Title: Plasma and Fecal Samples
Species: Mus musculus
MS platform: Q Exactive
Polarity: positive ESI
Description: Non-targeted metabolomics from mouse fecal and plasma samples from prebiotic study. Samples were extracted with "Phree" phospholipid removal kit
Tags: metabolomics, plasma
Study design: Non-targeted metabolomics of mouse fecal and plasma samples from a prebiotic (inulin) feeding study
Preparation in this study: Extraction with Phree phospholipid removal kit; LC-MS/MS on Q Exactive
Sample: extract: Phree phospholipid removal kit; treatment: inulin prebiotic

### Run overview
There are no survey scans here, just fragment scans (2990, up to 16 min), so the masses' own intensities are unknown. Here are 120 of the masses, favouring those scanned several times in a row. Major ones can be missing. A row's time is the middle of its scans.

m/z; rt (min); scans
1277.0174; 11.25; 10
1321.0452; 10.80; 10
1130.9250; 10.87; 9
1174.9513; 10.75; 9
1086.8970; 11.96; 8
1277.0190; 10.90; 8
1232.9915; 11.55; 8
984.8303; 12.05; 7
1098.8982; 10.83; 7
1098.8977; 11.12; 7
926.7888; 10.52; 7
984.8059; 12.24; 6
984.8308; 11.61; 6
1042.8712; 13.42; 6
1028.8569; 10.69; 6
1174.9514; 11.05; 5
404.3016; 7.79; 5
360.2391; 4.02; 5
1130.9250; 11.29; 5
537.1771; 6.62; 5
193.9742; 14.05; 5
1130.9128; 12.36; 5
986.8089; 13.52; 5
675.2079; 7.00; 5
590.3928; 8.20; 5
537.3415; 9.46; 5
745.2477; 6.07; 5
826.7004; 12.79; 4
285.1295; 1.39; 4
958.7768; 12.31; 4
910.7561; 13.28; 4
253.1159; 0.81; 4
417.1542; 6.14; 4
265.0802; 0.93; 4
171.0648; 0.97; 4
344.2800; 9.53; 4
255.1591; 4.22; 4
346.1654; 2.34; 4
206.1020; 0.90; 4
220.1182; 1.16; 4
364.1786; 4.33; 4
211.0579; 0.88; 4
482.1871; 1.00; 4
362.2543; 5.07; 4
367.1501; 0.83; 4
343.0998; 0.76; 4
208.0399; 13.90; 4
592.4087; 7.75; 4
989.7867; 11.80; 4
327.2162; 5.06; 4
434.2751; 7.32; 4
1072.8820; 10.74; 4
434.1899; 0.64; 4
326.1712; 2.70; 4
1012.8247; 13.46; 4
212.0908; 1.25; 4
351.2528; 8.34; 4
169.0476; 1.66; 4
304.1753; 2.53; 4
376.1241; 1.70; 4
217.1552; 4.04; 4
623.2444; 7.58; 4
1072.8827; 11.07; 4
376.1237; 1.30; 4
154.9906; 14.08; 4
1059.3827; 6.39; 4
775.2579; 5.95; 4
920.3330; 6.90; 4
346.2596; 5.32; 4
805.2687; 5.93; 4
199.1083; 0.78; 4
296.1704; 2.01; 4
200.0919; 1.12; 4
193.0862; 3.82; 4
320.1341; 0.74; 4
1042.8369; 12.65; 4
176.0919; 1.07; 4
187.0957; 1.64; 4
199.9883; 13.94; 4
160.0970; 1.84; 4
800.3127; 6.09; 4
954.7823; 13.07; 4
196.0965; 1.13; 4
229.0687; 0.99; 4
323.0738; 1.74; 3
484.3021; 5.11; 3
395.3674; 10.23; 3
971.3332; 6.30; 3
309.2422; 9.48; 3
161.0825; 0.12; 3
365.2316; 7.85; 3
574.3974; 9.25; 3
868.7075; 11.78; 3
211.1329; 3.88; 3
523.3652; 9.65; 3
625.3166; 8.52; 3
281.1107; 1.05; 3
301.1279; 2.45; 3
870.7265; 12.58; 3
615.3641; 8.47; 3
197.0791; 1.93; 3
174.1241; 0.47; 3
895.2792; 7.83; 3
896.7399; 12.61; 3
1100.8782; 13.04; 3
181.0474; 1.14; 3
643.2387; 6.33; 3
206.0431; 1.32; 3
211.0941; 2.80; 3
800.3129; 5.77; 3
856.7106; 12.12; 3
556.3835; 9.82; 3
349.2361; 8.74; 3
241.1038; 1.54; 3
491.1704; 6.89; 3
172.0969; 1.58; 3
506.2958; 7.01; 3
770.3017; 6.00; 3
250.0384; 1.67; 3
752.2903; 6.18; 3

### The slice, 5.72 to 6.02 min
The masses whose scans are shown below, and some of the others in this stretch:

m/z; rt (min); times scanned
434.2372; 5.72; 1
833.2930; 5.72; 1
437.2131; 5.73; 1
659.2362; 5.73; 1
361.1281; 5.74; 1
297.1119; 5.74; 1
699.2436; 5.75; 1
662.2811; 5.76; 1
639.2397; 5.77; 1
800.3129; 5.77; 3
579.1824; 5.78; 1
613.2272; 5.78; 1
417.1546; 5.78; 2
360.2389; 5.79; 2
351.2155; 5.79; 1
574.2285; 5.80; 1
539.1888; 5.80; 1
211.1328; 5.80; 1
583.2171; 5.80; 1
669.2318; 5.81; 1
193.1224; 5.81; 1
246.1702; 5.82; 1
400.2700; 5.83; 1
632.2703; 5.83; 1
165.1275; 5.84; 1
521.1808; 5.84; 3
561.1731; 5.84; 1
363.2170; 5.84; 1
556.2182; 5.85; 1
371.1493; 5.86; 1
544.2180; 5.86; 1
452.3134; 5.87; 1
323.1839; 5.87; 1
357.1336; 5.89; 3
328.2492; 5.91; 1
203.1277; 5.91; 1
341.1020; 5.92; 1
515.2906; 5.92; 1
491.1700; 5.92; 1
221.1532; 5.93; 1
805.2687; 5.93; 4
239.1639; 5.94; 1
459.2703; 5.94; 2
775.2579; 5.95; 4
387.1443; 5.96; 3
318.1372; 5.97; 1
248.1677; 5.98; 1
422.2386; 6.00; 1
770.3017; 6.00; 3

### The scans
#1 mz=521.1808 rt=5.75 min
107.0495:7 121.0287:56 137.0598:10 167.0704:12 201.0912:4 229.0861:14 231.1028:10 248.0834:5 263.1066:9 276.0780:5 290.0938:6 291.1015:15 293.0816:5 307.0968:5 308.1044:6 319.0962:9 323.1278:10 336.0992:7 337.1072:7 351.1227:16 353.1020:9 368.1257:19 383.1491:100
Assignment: Ion C29H29O9+, likely [M+H]+ of C29H28O9; structure open.
Peak formulas, by exact mass: m/z 107.0495 C7H7O+ | m/z 121.0287 C7H5O2+ | m/z 137.0598 C8H9O2+ | m/z 167.0704 C9H11O3+ | m/z 201.0912 C13H13O2+ | m/z 229.0861 C14H13O3+ | m/z 231.1028 C14H15O3+ | m/z 263.1066 C18H15O2+ | m/z 291.1015 C19H15O3+ | m/z 293.0816 C18H13O4+ | m/z 307.0968 C19H15O4+ | m/z 319.0962 C20H15O4+ | m/z 323.1278 C20H19O4+ (loss of C9H10O5) | m/z 337.1072 C20H17O5+ (loss of C9H12O4) | m/z 351.1227 C21H19O5+ (loss of C8H10O4) | m/z 353.1020 C20H17O6+ (loss of C9H12O3) | m/z 368.1257 C21H20O6+• | m/z 383.1491 C22H23O6+ (loss of C7H6O3)

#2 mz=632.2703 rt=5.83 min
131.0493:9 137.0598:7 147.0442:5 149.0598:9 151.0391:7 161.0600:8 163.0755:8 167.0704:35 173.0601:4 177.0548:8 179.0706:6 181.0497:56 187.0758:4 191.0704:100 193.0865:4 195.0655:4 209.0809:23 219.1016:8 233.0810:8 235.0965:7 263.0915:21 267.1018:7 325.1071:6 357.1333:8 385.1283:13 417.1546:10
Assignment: [M+NH4]+ of C32H38O12; a weak lead is buddlenol C, COc1cc(C(O)C(CO)Oc2c(OC)cc(C3OCC4C(c5cc(OC)c(O)c(OC)c5)OCC34)cc2OC)ccc1O or something close to it.
Peak formulas, by exact mass: m/z 131.0493 C9H7O+ | m/z 137.0598 C8H9O2+ | m/z 147.0442 C9H7O2+ | m/z 149.0598 C9H9O2+ | m/z 151.0391 C8H7O3+ | m/z 161.0600 C10H9O2+ | m/z 163.0755 C10H11O2+ | m/z 167.0704 C9H11O3+ | m/z 173.0601 C11H9O2+ | m/z 177.0548 C10H9O3+ | m/z 179.0706 C10H11O3+ | m/z 181.0497 C9H9O4+ | m/z 187.0758 C12H11O2+ | m/z 191.0704 C11H11O3+ | m/z 193.0865 C11H13O3+ | m/z 195.0655 C10H11O4+ | m/z 209.0809 C11H13O4+ | m/z 219.1016 C13H15O3+ | m/z 233.0810 C13H13O4+ | m/z 235.0965 C13H15O4+ | m/z 263.0915 C14H15O5+ | m/z 267.1018 C17H15O3+ | m/z 325.1071 C19H17O5+ | m/z 357.1333 C20H21O6+ | m/z 385.1283 C21H21O7+ | m/z 417.1546 C22H25O8+

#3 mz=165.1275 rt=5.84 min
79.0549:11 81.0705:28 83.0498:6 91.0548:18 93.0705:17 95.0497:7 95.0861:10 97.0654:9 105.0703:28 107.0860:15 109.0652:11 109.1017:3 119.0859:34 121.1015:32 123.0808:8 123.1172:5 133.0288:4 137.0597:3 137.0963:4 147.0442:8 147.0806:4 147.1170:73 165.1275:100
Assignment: Ion formula C11H17O+; adduct and structure open.
Peak formulas, by exact mass: m/z 79.0549 C6H7+ (loss of C5H10O) | m/z 81.0705 C6H9+ (loss of C5H8O) | m/z 83.0498 C5H7O+ (loss of C6H10) | m/z 91.0548 C7H7+ (loss of C4H10O) | m/z 93.0705 C7H9+ (loss of C4H8O) | m/z 95.0497 C6H7O+ (loss of C5H10) | m/z 95.0861 C7H11+ (loss of C4H6O) | m/z 97.0654 C6H9O+ (loss of C5H8) | m/z 105.0703 C8H9+ (loss of C3H8O) | m/z 107.0860 C8H11+ (loss of C3H6O) | m/z 109.0652 C7H9O+ (loss of C4H8) | m/z 109.1017 C8H13+ (loss of C3H4O) | m/z 119.0859 C9H11+ (loss of C2H6O) | m/z 121.1015 C9H13+ (loss of C2H4O) | m/z 123.0808 C8H11O+ (loss of C3H6) | m/z 123.1172 C9H15+ (loss of C2H2O) | m/z 137.0963 C9H13O+ (loss of C2H4) | m/z 147.1170 C11H15+ (loss of H2O) | m/z 165.1275 C11H17O+ precursor

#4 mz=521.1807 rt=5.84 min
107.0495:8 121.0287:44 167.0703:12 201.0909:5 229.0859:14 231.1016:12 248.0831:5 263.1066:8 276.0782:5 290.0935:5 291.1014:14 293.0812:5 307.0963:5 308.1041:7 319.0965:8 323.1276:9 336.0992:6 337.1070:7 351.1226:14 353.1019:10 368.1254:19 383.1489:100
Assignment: Ion C29H29O9+, likely [M+H]+ of C29H28O9; structure open.
Peak formulas, by exact mass: m/z 107.0495 C7H7O+ | m/z 121.0287 C7H5O2+ | m/z 167.0703 C9H11O3+ | m/z 201.0909 C13H13O2+ | m/z 229.0859 C14H13O3+ | m/z 231.1016 C14H15O3+ | m/z 263.1066 C18H15O2+ | m/z 291.1014 C19H15O3+ | m/z 293.0812 C18H13O4+ | m/z 307.0963 C19H15O4+ | m/z 319.0965 C20H15O4+ | m/z 323.1276 C20H19O4+ (loss of C9H10O5) | m/z 337.1070 C20H17O5+ (loss of C9H12O4) | m/z 351.1226 C21H19O5+ (loss of C8H10O4) | m/z 353.1019 C20H17O6+ (loss of C9H12O3) | m/z 368.1254 C21H20O6+• | m/z 383.1489 C22H23O6+ (loss of C7H6O3)

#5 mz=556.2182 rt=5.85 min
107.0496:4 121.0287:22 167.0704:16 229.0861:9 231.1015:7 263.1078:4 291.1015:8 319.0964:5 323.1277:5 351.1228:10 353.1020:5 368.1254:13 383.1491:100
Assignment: Ion C29H34NO10+, likely [M+NH4]+ of C29H30O10; structure open.
Peak formulas, by exact mass: m/z 107.0496 C7H7O+ | m/z 121.0287 C7H5O2+ | m/z 167.0704 C9H11O3+ | m/z 229.0861 C14H13O3+ | m/z 231.1015 C14H15O3+ | m/z 263.1078 C18H15O2+ | m/z 291.1015 C19H15O3+ | m/z 319.0964 C20H15O4+ | m/z 323.1277 C20H19O4+ | m/z 351.1228 C21H19O5+ | m/z 353.1020 C20H17O6+ | m/z 368.1254 C21H20O6+• | m/z 383.1491 C22H23O6+ (loss of C7H11NO4)

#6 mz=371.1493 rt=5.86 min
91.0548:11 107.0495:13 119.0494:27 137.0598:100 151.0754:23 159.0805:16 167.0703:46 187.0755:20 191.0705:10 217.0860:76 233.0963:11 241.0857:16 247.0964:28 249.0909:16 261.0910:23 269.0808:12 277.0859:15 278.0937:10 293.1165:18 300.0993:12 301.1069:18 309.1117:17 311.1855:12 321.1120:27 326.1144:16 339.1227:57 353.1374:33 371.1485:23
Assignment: Ion formula C21H23O6+; adduct and structure open.
Peak formulas, by exact mass: m/z 91.0548 C7H7+ | m/z 107.0495 C7H7O+ | m/z 119.0494 C8H7O+ | m/z 137.0598 C8H9O2+ | m/z 151.0754 C9H11O2+ | m/z 159.0805 C11H11O+ | m/z 167.0703 C9H11O3+ | m/z 187.0755 C12H11O2+ (loss of C9H12O4) | m/z 191.0705 C11H11O3+ (loss of C10H12O3) | m/z 217.0860 C13H13O3+ (loss of C8H10O3) | m/z 233.0963 C17H13O+ (loss of C4H10O5) | m/z 241.0857 C15H13O3+ (loss of C6H10O3) | m/z 247.0964 C14H15O4+ (loss of C7H8O2) | m/z 249.0909 C17H13O2+ (loss of C4H10O4) | m/z 261.0910 C18H13O2+ | m/z 269.0808 C16H13O4+ (loss of C5H10O2) | m/z 277.0859 C18H13O3+ | m/z 300.0993 C17H16O5+• | m/z 301.1069 C17H17O5+ (loss of C4H6O) | m/z 309.1117 C19H17O4+ (loss of C2H6O2) | m/z 321.1120 C20H17O4+ | m/z 326.1144 C19H18O5+• | m/z 339.1227 C20H19O5+ (loss of CH4O) | m/z 371.1485 C21H23O6+ precursor

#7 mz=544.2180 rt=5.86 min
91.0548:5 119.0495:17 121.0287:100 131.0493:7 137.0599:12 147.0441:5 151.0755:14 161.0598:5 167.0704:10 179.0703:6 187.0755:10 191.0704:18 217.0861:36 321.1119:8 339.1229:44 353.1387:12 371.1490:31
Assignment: Ion formula C28H34NO10+; adduct and structure open.
Peak formulas, by exact mass: m/z 91.0548 C7H7+ | m/z 119.0495 C8H7O+ | m/z 121.0287 C7H5O2+ | m/z 131.0493 C9H7O+ | m/z 137.0599 C8H9O2+ | m/z 147.0441 C9H7O2+ | m/z 151.0755 C9H11O2+ | m/z 161.0598 C10H9O2+ | m/z 167.0704 C9H11O3+ | m/z 179.0703 C10H11O3+ | m/z 187.0755 C12H11O2+ | m/z 191.0704 C11H11O3+ | m/z 217.0861 C13H13O3+ | m/z 321.1119 C20H17O4+ | m/z 339.1229 C20H19O5+ | m/z 353.1387 C21H21O5+ (loss of C7H13NO5) | m/z 371.1490 C21H23O6+ (loss of C7H11NO4)

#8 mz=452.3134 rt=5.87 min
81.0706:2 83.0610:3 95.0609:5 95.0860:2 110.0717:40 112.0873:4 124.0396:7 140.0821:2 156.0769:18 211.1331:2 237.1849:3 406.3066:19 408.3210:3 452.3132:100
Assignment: Ion C24H42N3O5+, likely [M+H]+ of C24H41N3O5; structure open. Likely class: Carboxylic acids and derivatives.
Peak formulas, by exact mass: m/z 81.0706 C6H9+ | m/z 83.0610 C4H7N2+ | m/z 95.0609 C5H7N2+ | m/z 95.0860 C7H11+ | m/z 110.0717 C5H8N3+ | m/z 112.0873 C5H10N3+ | m/z 124.0396 C6H6NO2+ | m/z 140.0821 C6H10N3O+ | m/z 156.0769 C6H10N3O2+ | m/z 211.1331 C12H19O3+ | m/z 237.1849 C15H25O2+ | m/z 406.3066 C23H40N3O3+ (loss of CH2O2) | m/z 452.3132 C24H42N3O5+ precursor
Possible structures for C24H41N3O5 [M+H]+ (probability): O=C(O)CCCCCCCCCCCCCCCCC(=O)NC(Cc1cnc[nH]1)C(=O)O (in silico), p=9% | O=C(CCCCCCCC1OC1CCCCCCCCO)NC(Cc1cnc[nH]1)C(=O)O (in silico), p=5% | none of these, p=86%

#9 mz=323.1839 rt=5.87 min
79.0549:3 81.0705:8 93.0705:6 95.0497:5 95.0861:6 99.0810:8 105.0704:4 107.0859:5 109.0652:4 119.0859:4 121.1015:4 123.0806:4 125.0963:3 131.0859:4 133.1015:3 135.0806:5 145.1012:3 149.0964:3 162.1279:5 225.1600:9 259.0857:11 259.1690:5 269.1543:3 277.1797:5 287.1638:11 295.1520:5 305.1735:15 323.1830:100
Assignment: Neutral losses: H2O to 305.1735, 2 H2O to 287.1638, CH2O2 to 277.1797, CH2O2 + H2O to 259.1690. Small ions: 162.1279 C11H16N+, 149.0964 C10H13O+, 145.1012 C11H13+, 135.0806 C9H11O+, 133.1015 C10H13+, 131.0859 C10H11+, 125.0963 C8H13O+, 123.0806 C8H11O+, 121.1015 C9H13+, 119.0859 C9H11+, 109.0652 C7H9O+, 107.0859 C8H11+, 105.0704 C8H9+, 99.0810 C6H11O+, 95.0861 C7H11+, 95.0497 C6H7O+, 93.0705 C7H9+, 81.0705 C6H9+, 79.0549 C6H7+.

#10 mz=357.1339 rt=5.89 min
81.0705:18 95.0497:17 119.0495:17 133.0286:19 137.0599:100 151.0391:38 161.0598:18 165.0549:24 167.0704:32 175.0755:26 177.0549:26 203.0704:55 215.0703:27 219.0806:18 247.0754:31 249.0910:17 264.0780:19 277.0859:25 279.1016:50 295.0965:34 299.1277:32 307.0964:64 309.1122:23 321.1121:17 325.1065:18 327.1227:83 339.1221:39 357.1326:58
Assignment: Ion formula C20H21O6+; adduct and structure open.
Peak formulas, by exact mass: m/z 81.0705 C6H9+ | m/z 95.0497 C6H7O+ | m/z 119.0495 C8H7O+ | m/z 133.0286 C8H5O2+ | m/z 137.0599 C8H9O2+ | m/z 151.0391 C8H7O3+ | m/z 161.0598 C10H9O2+ (loss of C10H12O4) | m/z 165.0549 C9H9O3+ (loss of C11H12O3) | m/z 167.0704 C9H11O3+ (loss of C11H10O3) | m/z 175.0755 C11H11O2+ (loss of C9H10O4) | m/z 177.0549 C10H9O3+ (loss of C10H12O3) | m/z 203.0704 C12H11O3+ (loss of C8H10O3) | m/z 215.0703 C13H11O3+ (loss of C7H10O3) | m/z 219.0806 C16H11O+ (loss of C4H10O5) | m/z 247.0754 C17H11O2+ | m/z 249.0910 C17H13O2+ (loss of C3H8O4) | m/z 264.0780 C17H12O3+• | m/z 277.0859 C18H13O3+ | m/z 279.1016 C18H15O3+ (loss of C2H6O3) | m/z 295.0965 C18H15O4+ (loss of C2H6O2) | m/z 299.1277 C18H19O4+ (loss of C2H2O2) | m/z 307.0964 C19H15O4+ | m/z 309.1122 C19H17O4+ (loss of CH4O2) | m/z 321.1121 C20H17O4+ (loss of 2 H2O) | m/z 325.1065 C19H17O5+ (loss of CH4O) | m/z 327.1227 C19H19O5+ (loss of CH2O) | m/z 339.1221 C20H19O5+ (loss of H2O) | m/z 357.1326 C20H21O6+ precursor

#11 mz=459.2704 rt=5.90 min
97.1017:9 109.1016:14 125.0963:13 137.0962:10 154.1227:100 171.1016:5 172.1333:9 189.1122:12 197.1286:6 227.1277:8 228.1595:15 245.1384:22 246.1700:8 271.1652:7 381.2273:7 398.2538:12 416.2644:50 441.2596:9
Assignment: Ion C22H39N2O8+, likely [M+H]+ of C22H38N2O8; structure open.
Peak formulas, by exact mass: m/z 97.1017 C7H13+ | m/z 109.1016 C8H13+ | m/z 125.0963 C8H13O+ | m/z 137.0962 C9H13O+ | m/z 154.1227 C9H16NO+ | m/z 171.1016 C9H15O3+ | m/z 172.1333 C9H18NO2+ | m/z 189.1122 C9H17O4+ | m/z 197.1286 C10H17N2O2+ | m/z 227.1277 C12H19O4+ | m/z 228.1595 C12H22NO3+ | m/z 245.1384 C12H21O5+ | m/z 246.1700 C12H24NO4+ | m/z 271.1652 C13H23N2O4+ (loss of C9H16O4) | m/z 381.2273 C21H33O6+ (loss of CH6N2O2) | m/z 398.2538 C21H36NO6+ (loss of CH3NO2) | m/z 416.2644 C21H38NO7+ (loss of HNCO) | m/z 441.2596 C22H37N2O7+ (loss of H2O)

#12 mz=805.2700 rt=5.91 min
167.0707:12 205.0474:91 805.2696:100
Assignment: Ion C40H46NaO16+, likely [M+Na]+ of C40H46O16; structure open. This ion alone may not settle the call.
Peak formulas, by exact mass: m/z 167.0707 C9H11O3+ | m/z 205.0474 C9H10NaO4+ | m/z 805.2696 C40H46NaO16+ precursor

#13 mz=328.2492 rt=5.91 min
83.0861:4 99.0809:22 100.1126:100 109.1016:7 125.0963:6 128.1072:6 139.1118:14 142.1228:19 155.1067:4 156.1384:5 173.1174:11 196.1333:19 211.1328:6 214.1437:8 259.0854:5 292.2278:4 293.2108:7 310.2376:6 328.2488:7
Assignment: Ion formula C18H34NO4+; adduct and structure open.
Peak formulas, by exact mass: m/z 83.0861 C6H11+ | m/z 99.0809 C6H11O+ | m/z 100.1126 C6H14N+ | m/z 109.1016 C8H13+ | m/z 125.0963 C8H13O+ | m/z 128.1072 C7H14NO+ | m/z 139.1118 C9H15O+ (loss of C9H19NO3) | m/z 142.1228 C8H16NO+ (loss of C10H18O3) | m/z 155.1067 C9H15O2+ (loss of C9H19NO2) | m/z 156.1384 C9H18NO+ (loss of C9H16O3) | m/z 173.1174 C9H17O3+ (loss of C9H17NO) | m/z 196.1333 C11H18NO2+ (loss of C7H16O2) | m/z 211.1328 C12H19O3+ (loss of C6H15NO) | m/z 214.1437 C11H20NO3+ (loss of C7H14O) | m/z 292.2278 C18H30NO2+ (loss of 2 H2O) | m/z 293.2108 C18H29O3+ (loss of H2O + NH3) | m/z 310.2376 C18H32NO3+ (loss of H2O) | m/z 328.2488 C18H34NO4+ precursor

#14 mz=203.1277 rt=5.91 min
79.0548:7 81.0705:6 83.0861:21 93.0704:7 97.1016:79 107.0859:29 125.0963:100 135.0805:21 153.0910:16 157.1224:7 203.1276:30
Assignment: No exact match. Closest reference: Azelaic acid, O=C(O)CCCCCCCC(=O)O ([M+H]+ 189.1121), shifted by +14.0157 (+CH2). Likely C10H18O4, observed as [M+H]+. Reads as one more CH2 (methylated form or homolog). The link is tentative.
Peak formulas, by exact mass: m/z 79.0548 C6H7+ | m/z 81.0705 C6H9+ (loss of C4H10O4) | m/z 83.0861 C6H11+ (loss of C4H8O4) | m/z 93.0704 C7H9+ | m/z 97.1016 C7H13+ (loss of C3H6O4) | m/z 107.0859 C8H11+ | m/z 125.0963 C8H13O+ (loss of C2H6O3) | m/z 135.0805 C9H11O+ | m/z 153.0910 C9H13O2+ | m/z 157.1224 C9H17O2+ (loss of CH2O2) | m/z 203.1276 C10H19O4+ precursor

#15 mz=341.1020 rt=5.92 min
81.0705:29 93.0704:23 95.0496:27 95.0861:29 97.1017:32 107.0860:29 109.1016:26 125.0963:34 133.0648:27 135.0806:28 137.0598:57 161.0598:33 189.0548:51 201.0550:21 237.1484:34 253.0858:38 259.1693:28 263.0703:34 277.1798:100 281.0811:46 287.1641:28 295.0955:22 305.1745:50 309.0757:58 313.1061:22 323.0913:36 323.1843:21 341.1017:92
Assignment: Ion formula C19H17O6+; adduct and structure open.
Peak formulas, by exact mass: m/z 81.0705 C6H9+ | m/z 93.0704 C7H9+ | m/z 95.0496 C6H7O+ | m/z 95.0861 C7H11+ | m/z 107.0860 C8H11+ | m/z 133.0648 C9H9O+ | m/z 135.0806 C9H11O+ | m/z 137.0598 C8H9O2+ | m/z 161.0598 C10H9O2+ (loss of C9H8O4) | m/z 189.0548 C11H9O3+ (loss of C8H8O3) | m/z 201.0550 C12H9O3+ (loss of C7H8O3) | m/z 253.0858 C16H13O3+ (loss of C3H4O3) | m/z 263.0703 C17H11O3+ (loss of C2H6O3) | m/z 281.0811 C17H13O4+ (loss of C2H4O2) | m/z 309.0757 C18H13O5+ (loss of CH4O) | m/z 323.0913 C19H15O5+ (loss of H2O) | m/z 341.1017 C19H17O6+ precursor

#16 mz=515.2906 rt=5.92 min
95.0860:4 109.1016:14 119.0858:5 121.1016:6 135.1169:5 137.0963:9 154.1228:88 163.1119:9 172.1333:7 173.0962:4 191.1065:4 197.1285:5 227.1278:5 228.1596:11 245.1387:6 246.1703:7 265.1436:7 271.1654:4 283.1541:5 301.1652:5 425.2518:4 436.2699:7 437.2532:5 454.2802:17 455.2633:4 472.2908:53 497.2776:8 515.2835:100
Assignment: Small ions: 163.1119 C11H15O+, 154.1228 C9H16NO+, 137.0963 C9H13O+, 135.1169 C10H15+, 121.1016 C9H13+, 119.0858 C9H11+, 109.1016 C8H13+.

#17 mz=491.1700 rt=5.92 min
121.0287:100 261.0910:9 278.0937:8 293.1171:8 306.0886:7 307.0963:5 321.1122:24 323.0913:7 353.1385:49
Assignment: Ranked ion formulas (unconfirmed): C28H27O8+ 0.86. Under C28H27O8+: fragments: 353.1385 C21H21O5+, 323.0913 C19H15O5+, 321.1122 C20H17O4+, 307.0963 C19H15O4+, 293.1171 C19H17O3+, 261.0910 C18H13O2+, 121.0287 C7H5O2+.

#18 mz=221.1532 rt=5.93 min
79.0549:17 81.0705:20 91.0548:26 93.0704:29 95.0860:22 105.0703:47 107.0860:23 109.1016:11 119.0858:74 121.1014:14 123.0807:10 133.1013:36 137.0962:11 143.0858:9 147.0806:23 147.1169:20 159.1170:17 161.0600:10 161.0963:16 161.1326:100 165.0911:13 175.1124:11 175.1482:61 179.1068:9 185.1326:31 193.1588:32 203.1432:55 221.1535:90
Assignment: Ion formula C14H21O2+; adduct and structure open.
Peak formulas, by exact mass: m/z 79.0549 C6H7+ (loss of C8H14O2) | m/z 81.0705 C6H9+ (loss of C8H12O2) | m/z 91.0548 C7H7+ (loss of C7H14O2) | m/z 93.0704 C7H9+ (loss of C7H12O2) | m/z 95.0860 C7H11+ (loss of C7H10O2) | m/z 105.0703 C8H9+ (loss of C6H12O2) | m/z 107.0860 C8H11+ (loss of C6H10O2) | m/z 109.1016 C8H13+ (loss of C6H8O2) | m/z 119.0858 C9H11+ (loss of C5H10O2) | m/z 121.1014 C9H13+ (loss of C5H8O2) | m/z 123.0807 C8H11O+ (loss of C6H10O) | m/z 133.1013 C10H13+ (loss of C4H8O2) | m/z 137.0962 C9H13O+ (loss of C5H8O) | m/z 143.0858 C11H11+ | m/z 147.0806 C10H11O+ (loss of C4H10O) | m/z 147.1169 C11H15+ (loss of C3H6O2) | m/z 159.1170 C12H15+ (loss of C2H6O2) | m/z 161.0963 C11H13O+ (loss of C3H8O) | m/z 161.1326 C12H17+ (loss of C2H4O2) | m/z 165.0911 C10H13O2+ (loss of C4H8) | m/z 175.1124 C12H15O+ (loss of C2H6O) | m/z 175.1482 C13H19+ (loss of CH2O2) | m/z 179.1068 C11H15O2+ (loss of C3H6) | m/z 185.1326 C14H17+ (loss of 2 H2O) | m/z 193.1588 C13H21O+ (loss of CO) | m/z 203.1432 C14H19O+ (loss of H2O) | m/z 221.1535 C14H21O2+ precursor

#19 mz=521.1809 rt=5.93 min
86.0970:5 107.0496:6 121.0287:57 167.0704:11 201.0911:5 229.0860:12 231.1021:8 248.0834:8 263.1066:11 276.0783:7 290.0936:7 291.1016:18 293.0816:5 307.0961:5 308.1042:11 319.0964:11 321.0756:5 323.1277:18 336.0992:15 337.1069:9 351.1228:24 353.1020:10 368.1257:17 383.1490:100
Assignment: Ion C29H29O9+, likely [M+H]+ of C29H28O9; structure open.
Peak formulas, by exact mass: m/z 107.0496 C7H7O+ | m/z 121.0287 C7H5O2+ | m/z 167.0704 C9H11O3+ | m/z 201.0911 C13H13O2+ | m/z 229.0860 C14H13O3+ | m/z 231.1021 C14H15O3+ | m/z 263.1066 C18H15O2+ | m/z 291.1016 C19H15O3+ | m/z 293.0816 C18H13O4+ | m/z 307.0961 C19H15O4+ | m/z 308.1042 C19H16O4+• | m/z 319.0964 C20H15O4+ | m/z 321.0756 C19H13O5+ | m/z 323.1277 C20H19O4+ (loss of C9H10O5) | m/z 336.0992 C20H16O5+• | m/z 337.1069 C20H17O5+ (loss of C9H12O4) | m/z 351.1228 C21H19O5+ (loss of C8H10O4) | m/z 353.1020 C20H17O6+ (loss of C9H12O3) | m/z 368.1257 C21H20O6+• | m/z 383.1490 C22H23O6+ (loss of C7H6O3)

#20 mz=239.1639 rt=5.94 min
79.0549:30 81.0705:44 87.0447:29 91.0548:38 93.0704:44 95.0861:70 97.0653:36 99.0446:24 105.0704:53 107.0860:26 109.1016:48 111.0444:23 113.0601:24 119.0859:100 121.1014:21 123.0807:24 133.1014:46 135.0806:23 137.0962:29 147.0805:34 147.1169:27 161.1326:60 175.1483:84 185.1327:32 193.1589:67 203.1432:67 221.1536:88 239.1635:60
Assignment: Ion formula C14H23O3+; adduct and structure open.
Peak formulas, by exact mass: m/z 79.0549 C6H7+ (loss of C8H16O3) | m/z 81.0705 C6H9+ (loss of C8H14O3) | m/z 87.0447 C4H7O2+ (loss of C10H16O) | m/z 91.0548 C7H7+ (loss of C7H16O3) | m/z 93.0704 C7H9+ (loss of C7H14O3) | m/z 95.0861 C7H11+ (loss of C7H12O3) | m/z 97.0653 C6H9O+ (loss of C8H14O2) | m/z 99.0446 C5H7O2+ (loss of C9H16O) | m/z 105.0704 C8H9+ (loss of C6H14O3) | m/z 107.0860 C8H11+ (loss of C6H12O3) | m/z 109.1016 C8H13+ (loss of C6H10O3) | m/z 111.0444 C6H7O2+ (loss of C8H16O) | m/z 113.0601 C6H9O2+ (loss of C8H14O) | m/z 119.0859 C9H11+ (loss of C5H12O3) | m/z 121.1014 C9H13+ (loss of C5H10O3) | m/z 123.0807 C8H11O+ (loss of C6H12O2) | m/z 133.1014 C10H13+ (loss of C4H10O3) | m/z 135.0806 C9H11O+ (loss of C5H12O2) | m/z 137.0962 C9H13O+ (loss of C5H10O2) | m/z 147.1169 C11H15+ (loss of C3H8O3) | m/z 161.1326 C12H17+ (loss of C2H6O3) | m/z 175.1483 C13H19+ (loss of CH2O2 + H2O) | m/z 185.1327 C14H17+ (loss of 3 H2O) | m/z 193.1589 C13H21O+ (loss of CH2O2) | m/z 203.1432 C14H19O+ (loss of 2 H2O) | m/z 221.1536 C14H21O2+ (loss of H2O) | m/z 239.1635 C14H23O3+ precursor

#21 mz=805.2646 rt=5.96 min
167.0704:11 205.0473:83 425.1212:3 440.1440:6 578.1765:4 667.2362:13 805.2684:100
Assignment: Ion C40H46NaO16+, likely [M+Na]+ of C40H46O16; structure open. This ion alone may not settle the call.
Peak formulas, by exact mass: m/z 167.0704 C9H11O3+ | m/z 205.0473 C9H10NaO4+ | m/z 425.1212 C21H22NaO8+ | m/z 667.2362 C33H40NaO13+ (loss of C7H6O3) | m/z 805.2684 C40H46NaO16+ precursor

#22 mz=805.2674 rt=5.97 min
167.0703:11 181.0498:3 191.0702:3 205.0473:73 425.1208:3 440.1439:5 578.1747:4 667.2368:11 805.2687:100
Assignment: Ion C40H46NaO16+, likely [M+Na]+ of C40H46O16; structure open. This ion alone may not settle the call.
Peak formulas, by exact mass: m/z 167.0703 C9H11O3+ | m/z 181.0498 C9H9O4+ | m/z 191.0702 C11H11O3+ | m/z 205.0473 C9H10NaO4+ | m/z 425.1208 C21H22NaO8+ | m/z 667.2368 C33H40NaO13+ (loss of C7H6O3) | m/z 805.2687 C40H46NaO16+ precursor

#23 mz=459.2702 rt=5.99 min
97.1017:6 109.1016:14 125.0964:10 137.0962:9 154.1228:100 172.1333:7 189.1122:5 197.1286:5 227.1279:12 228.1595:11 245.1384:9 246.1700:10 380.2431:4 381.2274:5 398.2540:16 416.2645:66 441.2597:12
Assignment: Ion C22H39N2O8+, likely [M+H]+ of C22H38N2O8; structure open.
Peak formulas, by exact mass: m/z 97.1017 C7H13+ | m/z 109.1016 C8H13+ | m/z 125.0964 C8H13O+ | m/z 137.0962 C9H13O+ | m/z 154.1228 C9H16NO+ | m/z 172.1333 C9H18NO2+ | m/z 189.1122 C9H17O4+ | m/z 197.1286 C10H17N2O2+ | m/z 227.1279 C12H19O4+ | m/z 228.1595 C12H22NO3+ | m/z 245.1384 C12H21O5+ | m/z 246.1700 C12H24NO4+ | m/z 380.2431 C21H34NO5+ (loss of CH5NO3) | m/z 381.2274 C21H33O6+ (loss of CH6N2O2) | m/z 398.2540 C21H36NO6+ (loss of CH3NO2) | m/z 416.2645 C21H38NO7+ (loss of HNCO) | m/z 441.2597 C22H37N2O7+ (loss of H2O)

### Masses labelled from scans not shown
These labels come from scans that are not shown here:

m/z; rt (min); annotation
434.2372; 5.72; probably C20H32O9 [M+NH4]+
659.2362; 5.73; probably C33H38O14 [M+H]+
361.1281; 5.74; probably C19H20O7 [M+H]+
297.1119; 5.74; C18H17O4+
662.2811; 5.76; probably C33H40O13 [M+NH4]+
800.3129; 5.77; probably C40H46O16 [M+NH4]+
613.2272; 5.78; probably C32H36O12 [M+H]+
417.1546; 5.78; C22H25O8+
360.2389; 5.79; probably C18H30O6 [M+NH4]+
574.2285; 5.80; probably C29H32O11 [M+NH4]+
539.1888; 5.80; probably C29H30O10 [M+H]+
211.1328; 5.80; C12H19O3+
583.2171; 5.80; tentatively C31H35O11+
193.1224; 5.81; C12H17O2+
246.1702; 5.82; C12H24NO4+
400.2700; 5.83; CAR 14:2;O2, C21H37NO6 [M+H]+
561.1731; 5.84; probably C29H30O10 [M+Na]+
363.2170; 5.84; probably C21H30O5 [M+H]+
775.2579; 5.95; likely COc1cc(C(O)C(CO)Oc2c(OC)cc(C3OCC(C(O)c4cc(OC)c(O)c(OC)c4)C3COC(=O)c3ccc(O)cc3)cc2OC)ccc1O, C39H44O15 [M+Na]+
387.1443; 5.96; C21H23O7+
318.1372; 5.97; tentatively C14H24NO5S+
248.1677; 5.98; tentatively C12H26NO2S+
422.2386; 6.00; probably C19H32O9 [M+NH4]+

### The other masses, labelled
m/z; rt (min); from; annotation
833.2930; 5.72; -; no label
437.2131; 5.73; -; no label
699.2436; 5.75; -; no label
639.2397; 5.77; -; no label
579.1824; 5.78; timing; probably [M+Na]+ of the molecule that gives 574.2285 (C29H32O11)
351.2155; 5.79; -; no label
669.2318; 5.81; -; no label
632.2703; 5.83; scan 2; tentatively buddlenol C or an isomer, C32H38O12 [M+NH4]+
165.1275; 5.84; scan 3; C11H17O+
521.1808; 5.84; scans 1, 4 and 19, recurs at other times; probably C29H28O9 [M+H]+ (perhaps background, or a peak's tail)
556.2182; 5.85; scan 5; probably C29H30O10 [M+NH4]+
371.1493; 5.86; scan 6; C21H23O6+
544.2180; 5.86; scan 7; C28H34NO10+
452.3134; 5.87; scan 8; probably C24H41N3O5 [M+H]+
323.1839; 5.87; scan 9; no label
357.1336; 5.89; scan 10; C20H21O6+
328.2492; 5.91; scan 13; C18H34NO4+
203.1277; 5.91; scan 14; probably C10H18O4 [M+H]+
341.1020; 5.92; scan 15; C19H17O6+
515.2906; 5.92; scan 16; no label
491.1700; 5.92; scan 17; no label
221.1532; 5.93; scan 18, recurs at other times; C14H21O2+ (perhaps background, or a peak's tail)
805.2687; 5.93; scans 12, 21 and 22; probably C40H46O16 [M+Na]+
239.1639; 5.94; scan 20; C14H23O3+
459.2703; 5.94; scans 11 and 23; probably C22H38N2O8 [M+H]+
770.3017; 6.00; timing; probably [M+NH4]+ of the molecule that gives 775.2579 (C39H44O15)

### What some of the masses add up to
- At 5.80 min, 2 masses probably come from one molecule, C29H32O11: 574.2285 [M+NH4]+ and 579.1824 [M+Na]+.
- At 5.95 min, 2 masses probably come from one molecule, likely COc1cc(C(O)C(CO)Oc2c(OC)cc(C3OCC(C(O)c4cc(OC)c(O)c(OC)c4)C3COC(=O)c3ccc(O)cc3)cc2OC)ccc1O (C39H44O15): 775.2579 [M+Na]+ and 770.3017 [M+NH4]+.